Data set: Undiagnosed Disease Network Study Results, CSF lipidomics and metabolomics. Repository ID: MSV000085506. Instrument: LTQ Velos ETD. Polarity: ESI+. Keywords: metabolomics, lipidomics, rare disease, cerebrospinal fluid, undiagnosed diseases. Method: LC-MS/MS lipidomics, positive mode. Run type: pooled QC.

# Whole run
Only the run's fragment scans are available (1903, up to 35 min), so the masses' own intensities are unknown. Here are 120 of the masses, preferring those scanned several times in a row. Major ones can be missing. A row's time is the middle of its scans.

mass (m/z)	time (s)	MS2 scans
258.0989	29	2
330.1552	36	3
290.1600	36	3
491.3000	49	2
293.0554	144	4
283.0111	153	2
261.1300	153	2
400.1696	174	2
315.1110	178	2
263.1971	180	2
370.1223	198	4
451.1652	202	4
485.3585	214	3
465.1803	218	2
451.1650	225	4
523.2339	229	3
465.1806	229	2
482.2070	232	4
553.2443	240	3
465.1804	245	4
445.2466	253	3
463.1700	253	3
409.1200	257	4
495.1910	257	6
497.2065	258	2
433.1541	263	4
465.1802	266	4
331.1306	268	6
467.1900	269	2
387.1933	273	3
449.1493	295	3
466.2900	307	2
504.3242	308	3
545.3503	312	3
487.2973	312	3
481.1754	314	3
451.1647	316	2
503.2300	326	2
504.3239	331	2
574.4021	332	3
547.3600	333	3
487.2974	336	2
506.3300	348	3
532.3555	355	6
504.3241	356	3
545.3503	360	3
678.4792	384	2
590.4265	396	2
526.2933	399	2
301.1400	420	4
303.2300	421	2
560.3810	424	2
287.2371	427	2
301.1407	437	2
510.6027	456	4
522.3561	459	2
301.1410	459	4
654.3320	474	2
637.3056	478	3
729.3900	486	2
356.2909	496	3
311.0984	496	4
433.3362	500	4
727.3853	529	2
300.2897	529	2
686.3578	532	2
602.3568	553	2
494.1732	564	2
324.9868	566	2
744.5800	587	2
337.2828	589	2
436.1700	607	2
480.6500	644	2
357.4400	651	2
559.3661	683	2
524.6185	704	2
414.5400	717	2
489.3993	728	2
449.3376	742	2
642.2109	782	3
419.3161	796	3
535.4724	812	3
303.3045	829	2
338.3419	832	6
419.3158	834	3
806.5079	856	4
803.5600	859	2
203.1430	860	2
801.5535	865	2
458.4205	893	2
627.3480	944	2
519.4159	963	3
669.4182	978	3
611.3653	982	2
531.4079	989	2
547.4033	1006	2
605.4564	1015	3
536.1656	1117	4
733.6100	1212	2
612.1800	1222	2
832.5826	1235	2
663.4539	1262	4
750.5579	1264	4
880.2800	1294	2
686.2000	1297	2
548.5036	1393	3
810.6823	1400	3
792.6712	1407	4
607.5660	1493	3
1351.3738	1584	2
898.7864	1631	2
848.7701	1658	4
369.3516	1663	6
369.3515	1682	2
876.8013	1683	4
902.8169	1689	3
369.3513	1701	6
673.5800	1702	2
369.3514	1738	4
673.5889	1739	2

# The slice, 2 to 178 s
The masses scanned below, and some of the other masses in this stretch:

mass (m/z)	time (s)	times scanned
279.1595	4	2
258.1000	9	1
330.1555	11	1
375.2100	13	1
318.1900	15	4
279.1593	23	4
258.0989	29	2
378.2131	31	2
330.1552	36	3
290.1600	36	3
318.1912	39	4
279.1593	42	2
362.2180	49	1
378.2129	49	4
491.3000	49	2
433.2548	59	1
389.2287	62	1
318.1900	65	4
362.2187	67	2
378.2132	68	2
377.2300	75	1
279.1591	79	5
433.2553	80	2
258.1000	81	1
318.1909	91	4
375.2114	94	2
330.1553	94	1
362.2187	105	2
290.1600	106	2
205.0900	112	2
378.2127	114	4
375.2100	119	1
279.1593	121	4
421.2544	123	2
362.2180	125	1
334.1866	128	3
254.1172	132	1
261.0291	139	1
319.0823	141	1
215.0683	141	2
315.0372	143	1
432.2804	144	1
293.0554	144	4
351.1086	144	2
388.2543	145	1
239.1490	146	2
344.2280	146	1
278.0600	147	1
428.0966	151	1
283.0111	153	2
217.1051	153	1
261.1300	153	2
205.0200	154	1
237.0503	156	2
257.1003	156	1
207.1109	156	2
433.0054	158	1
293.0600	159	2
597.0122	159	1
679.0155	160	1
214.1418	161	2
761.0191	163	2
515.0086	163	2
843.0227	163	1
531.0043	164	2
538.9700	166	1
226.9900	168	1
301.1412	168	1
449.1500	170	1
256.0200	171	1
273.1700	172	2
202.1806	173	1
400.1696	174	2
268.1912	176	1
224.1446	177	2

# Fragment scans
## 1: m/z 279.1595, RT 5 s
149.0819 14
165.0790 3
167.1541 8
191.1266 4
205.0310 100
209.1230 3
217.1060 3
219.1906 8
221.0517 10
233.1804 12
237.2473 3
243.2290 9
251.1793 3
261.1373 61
Composition C16H23O4+; not identified further. This scan alone may not settle the call. Some main peaks are unassigned, so the spectrum may be mixed.

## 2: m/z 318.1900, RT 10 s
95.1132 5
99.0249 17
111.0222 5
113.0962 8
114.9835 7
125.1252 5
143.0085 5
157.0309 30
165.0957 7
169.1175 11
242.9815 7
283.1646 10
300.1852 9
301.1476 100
Composition C15H28NO6+; not identified further. This scan alone may not settle the call. Some main peaks are unassigned, so the spectrum may be mixed.

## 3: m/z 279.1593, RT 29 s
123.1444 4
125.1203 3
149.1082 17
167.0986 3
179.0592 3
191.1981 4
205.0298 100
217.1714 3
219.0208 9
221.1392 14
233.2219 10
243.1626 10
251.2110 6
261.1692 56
Composition C16H23O4+; not identified further. This scan alone may not settle the call. Some main peaks are unassigned, so the spectrum may be mixed.

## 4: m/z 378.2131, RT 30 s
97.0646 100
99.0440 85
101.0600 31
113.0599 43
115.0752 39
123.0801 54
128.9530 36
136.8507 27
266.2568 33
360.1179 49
Best ion formula, uncertain: C17H32NO8+. This scan alone may not settle the call.

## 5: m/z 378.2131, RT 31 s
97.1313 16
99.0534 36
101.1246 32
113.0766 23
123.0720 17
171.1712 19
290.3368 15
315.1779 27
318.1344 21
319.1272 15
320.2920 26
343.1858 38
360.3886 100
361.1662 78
Best ion formula, uncertain: C17H32NO8+. This scan alone may not settle the call. Some main peaks are unassigned, so the spectrum may be mixed.

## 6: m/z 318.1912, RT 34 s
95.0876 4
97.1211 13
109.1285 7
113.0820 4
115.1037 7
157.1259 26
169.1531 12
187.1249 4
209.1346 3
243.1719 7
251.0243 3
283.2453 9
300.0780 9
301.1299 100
Composition C15H28NO6+; not identified further. This scan alone may not settle the call. Some main peaks are unassigned, so the spectrum may be mixed.

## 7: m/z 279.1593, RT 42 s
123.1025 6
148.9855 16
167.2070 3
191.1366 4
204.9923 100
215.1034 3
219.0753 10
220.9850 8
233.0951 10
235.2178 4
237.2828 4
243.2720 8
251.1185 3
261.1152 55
Composition C16H23O4+; not identified further. This scan alone may not settle the call. Some main peaks are unassigned, so the spectrum may be mixed.

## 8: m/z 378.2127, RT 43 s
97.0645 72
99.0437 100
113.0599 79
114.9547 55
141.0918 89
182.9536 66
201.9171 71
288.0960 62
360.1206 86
Best ion formula, uncertain: C17H32NO8+.

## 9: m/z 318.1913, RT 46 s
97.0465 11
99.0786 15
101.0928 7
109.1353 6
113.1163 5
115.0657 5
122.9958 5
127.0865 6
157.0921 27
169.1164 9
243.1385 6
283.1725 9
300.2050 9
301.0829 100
Composition C15H28NO6+; not identified further. This scan alone may not settle the call. Some main peaks are unassigned, so the spectrum may be mixed.

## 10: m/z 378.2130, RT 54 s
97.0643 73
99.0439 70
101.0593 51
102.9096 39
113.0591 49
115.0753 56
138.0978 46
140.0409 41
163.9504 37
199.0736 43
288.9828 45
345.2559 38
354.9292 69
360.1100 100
Best ion formula, uncertain: C17H32NO8+. The call may need more than this one scan.

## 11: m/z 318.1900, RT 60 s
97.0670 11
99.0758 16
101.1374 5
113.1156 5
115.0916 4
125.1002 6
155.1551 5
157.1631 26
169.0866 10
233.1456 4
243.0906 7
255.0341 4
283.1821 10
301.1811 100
Composition C15H28NO6+; not identified further. This scan alone may not settle the call. Some main peaks are unassigned, so the spectrum may be mixed.

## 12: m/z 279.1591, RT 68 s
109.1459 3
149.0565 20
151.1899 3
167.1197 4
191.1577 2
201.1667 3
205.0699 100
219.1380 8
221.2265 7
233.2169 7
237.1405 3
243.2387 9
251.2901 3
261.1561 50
Composition C16H23O4+; not identified further. This scan alone may not settle the call. Some main peaks are unassigned, so the spectrum may be mixed.

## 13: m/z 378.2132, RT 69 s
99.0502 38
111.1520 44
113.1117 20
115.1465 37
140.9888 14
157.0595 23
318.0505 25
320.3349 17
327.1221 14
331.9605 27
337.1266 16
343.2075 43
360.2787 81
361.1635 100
Best ion formula, uncertain: C17H32NO8+. This scan alone may not settle the call. Some main peaks are unassigned, so the spectrum may be mixed.

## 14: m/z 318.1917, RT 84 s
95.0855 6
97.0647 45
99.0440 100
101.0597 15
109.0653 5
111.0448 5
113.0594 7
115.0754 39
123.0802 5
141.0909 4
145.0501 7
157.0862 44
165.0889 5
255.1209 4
C15H28NO6+; most likely C15H24O6 as [M+NH4]+. No structure assigned.
Candidates for C15H24O6 [M+NH4]+, with the chance of each:
  CC=COC1C(C2COC(C)(C)O2)OC2OC(C)(C)OC21, p=0.11
  something else, p=0.89

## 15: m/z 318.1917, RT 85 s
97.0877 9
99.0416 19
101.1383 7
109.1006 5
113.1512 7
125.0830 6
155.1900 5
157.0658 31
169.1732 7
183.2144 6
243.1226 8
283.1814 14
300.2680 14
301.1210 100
Composition C15H28NO6+; not identified further. This scan alone may not settle the call. Some main peaks are unassigned, so the spectrum may be mixed.

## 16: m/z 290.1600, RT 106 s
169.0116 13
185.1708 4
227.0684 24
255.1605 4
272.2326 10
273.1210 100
Composition C13H24NO6+; not identified further. This scan alone may not settle the call.

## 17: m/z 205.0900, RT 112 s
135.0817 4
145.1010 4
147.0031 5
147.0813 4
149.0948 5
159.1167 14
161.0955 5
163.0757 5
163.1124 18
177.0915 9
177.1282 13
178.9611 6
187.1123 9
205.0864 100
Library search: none. No confident formula. Low-mass fragments fit 159.1167 C12H15+, 145.1010 C11H13+.

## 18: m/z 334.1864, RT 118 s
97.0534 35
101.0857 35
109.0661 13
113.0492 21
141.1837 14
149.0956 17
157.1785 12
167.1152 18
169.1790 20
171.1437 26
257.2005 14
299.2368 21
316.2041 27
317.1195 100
Composition C15H28NO7+; not identified further. This scan alone may not settle the call. Some main peaks are unassigned, so the spectrum may be mixed.

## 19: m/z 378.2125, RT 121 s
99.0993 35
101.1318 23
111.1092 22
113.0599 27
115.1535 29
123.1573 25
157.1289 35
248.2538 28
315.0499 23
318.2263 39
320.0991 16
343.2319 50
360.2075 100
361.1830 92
Best ion formula, uncertain: C17H32NO8+. This scan alone may not settle the call.

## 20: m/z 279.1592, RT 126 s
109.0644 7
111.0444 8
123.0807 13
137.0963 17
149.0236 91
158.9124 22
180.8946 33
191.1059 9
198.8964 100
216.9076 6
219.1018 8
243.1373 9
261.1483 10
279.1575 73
Composition C16H23O4+; not identified further.

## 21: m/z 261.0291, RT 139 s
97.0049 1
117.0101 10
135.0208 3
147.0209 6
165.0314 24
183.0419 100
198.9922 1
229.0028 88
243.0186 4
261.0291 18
Likely metal adduct ion.

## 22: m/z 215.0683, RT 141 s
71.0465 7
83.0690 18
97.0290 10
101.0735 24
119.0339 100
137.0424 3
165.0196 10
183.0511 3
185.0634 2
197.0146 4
Best ion formula, uncertain: C11H12NaO3+. This scan alone may not settle the call. Some main peaks are unassigned, so the spectrum may be mixed.

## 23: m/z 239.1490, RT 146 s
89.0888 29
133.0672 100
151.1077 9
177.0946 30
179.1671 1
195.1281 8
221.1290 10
Composition C10H23O6+; not identified further. This scan alone may not settle the call. Some main peaks are unassigned, so the spectrum may be mixed.

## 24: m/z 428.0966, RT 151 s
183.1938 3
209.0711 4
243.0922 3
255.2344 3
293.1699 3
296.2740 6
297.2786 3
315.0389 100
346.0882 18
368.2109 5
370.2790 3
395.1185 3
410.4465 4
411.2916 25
Best ion formula, uncertain: C21H23BrN3O2+. This scan alone may not settle the call.

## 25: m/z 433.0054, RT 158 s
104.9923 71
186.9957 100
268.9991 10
Probably not a sample metabolite as such: salt cluster ion, C10H15O10Na6+.

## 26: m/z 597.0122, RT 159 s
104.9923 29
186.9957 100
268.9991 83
Probably not a sample metabolite as such: salt cluster ion, C14H21O14Na8+.

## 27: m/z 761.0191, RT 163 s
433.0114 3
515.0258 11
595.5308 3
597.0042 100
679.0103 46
Probably not a sample metabolite as such: salt cluster ion, C18H27O18Na10+. This scan alone may not settle the call.

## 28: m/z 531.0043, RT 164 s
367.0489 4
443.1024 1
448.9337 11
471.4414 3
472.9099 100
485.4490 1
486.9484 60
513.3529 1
Likely inorganic or metal-containing ion. This scan alone may not settle the call.

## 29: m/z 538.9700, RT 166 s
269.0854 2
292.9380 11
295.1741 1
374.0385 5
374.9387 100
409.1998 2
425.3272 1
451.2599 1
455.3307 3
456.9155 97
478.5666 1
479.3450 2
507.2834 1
Likely inorganic or metal-containing ion.

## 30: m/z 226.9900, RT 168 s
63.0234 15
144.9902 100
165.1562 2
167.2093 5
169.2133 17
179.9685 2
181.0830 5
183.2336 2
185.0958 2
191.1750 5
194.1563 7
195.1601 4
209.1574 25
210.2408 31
Likely inorganic or metal-containing ion. This scan alone may not settle the call.

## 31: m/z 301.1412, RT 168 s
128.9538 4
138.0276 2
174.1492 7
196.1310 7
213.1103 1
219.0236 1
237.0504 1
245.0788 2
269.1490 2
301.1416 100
Composition C16H22NaO4+; not identified further. Another ion of the same compound would help confirm this.

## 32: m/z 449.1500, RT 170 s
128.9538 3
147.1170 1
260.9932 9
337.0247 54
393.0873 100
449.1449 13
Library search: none. Tentative formulas, best first: C20H25N4O6S+ 0.13. Neutral losses: C4H8 to 393.0873.

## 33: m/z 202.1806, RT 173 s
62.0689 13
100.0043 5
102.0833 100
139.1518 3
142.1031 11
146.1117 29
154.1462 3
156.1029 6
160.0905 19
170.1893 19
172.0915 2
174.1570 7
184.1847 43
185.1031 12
Best ion formula, uncertain: C11H24NO2+. Some main peaks are unassigned, so the spectrum may be mixed.

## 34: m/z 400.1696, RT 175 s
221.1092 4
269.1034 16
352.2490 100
Composition C21H26N3O3S+; not identified further. This scan alone may not settle the call. Some main peaks are unassigned, so the spectrum may be mixed.

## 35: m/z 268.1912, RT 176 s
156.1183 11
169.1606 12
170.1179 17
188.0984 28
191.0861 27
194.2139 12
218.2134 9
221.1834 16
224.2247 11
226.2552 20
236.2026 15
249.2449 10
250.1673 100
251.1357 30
Best ion formula, uncertain: C15H26NO3+. This scan alone may not settle the call.

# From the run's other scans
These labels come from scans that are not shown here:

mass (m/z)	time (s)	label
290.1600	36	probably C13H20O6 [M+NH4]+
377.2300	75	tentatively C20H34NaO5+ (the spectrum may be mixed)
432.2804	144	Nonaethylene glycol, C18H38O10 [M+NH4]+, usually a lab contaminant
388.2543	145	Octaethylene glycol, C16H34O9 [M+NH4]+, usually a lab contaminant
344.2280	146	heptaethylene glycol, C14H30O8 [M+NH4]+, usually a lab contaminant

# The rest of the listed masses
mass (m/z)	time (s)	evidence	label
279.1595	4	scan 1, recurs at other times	probably C16H23O4+ (the spectrum may be mixed) (perhaps background, or a peak's tail)
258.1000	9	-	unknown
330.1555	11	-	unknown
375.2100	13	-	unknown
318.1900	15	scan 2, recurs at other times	probably C15H28NO6+ (the spectrum may be mixed) (perhaps background, or a peak's tail)
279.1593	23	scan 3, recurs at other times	probably C16H23O4+ (the spectrum may be mixed) (perhaps background, or a peak's tail)
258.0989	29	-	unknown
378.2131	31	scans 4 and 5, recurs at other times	tentatively C17H32NO8+ (perhaps background, or a peak's tail)
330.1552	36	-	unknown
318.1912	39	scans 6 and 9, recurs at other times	probably C15H28NO6+ (the spectrum may be mixed) (perhaps background, or a peak's tail)
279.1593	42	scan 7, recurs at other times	probably C16H23O4+ (the spectrum may be mixed) (perhaps background, or a peak's tail)
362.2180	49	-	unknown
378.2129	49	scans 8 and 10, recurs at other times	tentatively C17H32NO8+ (perhaps background, or a peak's tail)
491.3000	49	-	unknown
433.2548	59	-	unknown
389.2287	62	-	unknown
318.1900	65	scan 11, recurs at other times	probably C15H28NO6+ (the spectrum may be mixed) (perhaps background, or a peak's tail)
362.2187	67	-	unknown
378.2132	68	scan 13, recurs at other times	tentatively C17H32NO8+ (the spectrum may be mixed) (perhaps background, or a peak's tail)
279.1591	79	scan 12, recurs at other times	probably C16H23O4+ (the spectrum may be mixed) (perhaps background, or a peak's tail)
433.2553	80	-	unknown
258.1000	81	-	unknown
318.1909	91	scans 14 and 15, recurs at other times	probably C15H24O6 [M+NH4]+ (perhaps background, or a peak's tail)
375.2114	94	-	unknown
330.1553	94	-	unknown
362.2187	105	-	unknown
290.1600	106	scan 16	probably C13H24NO6+
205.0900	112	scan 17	unknown
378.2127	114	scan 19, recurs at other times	tentatively C17H32NO8+ (perhaps background, or a peak's tail)
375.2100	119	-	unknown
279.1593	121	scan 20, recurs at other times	probably C16H23O4+ (perhaps background, or a peak's tail)
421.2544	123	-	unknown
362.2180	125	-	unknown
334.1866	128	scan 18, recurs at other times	probably C15H28NO7+ (the spectrum may be mixed) (perhaps background, or a peak's tail)
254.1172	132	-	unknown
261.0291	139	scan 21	probably a metal adduct ion
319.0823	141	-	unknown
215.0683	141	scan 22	tentatively C11H12NaO3+ (the spectrum may be mixed)
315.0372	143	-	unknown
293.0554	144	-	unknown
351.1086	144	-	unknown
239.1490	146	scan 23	probably C10H23O6+ (the spectrum may be mixed)
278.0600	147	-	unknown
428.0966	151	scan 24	tentatively C21H23BrN3O2+
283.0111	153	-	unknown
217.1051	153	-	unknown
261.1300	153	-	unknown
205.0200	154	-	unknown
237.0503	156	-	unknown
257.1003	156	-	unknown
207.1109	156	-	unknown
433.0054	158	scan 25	probably a salt cluster ion
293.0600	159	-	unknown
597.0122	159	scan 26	probably a salt cluster ion
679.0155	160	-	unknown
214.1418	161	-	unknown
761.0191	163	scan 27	probably a salt cluster ion
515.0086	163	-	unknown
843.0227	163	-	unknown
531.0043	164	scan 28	probably an inorganic or metal-containing ion
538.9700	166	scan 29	probably an inorganic or metal-containing ion
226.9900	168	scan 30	probably an inorganic or metal-containing ion
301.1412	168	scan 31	probably C16H22NaO4+
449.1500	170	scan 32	unknown
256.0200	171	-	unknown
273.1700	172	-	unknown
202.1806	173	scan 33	tentatively C11H24NO2+ (the spectrum may be mixed)
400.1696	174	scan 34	probably C21H26N3O3S+ (the spectrum may be mixed)
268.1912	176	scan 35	tentatively C15H26NO3+
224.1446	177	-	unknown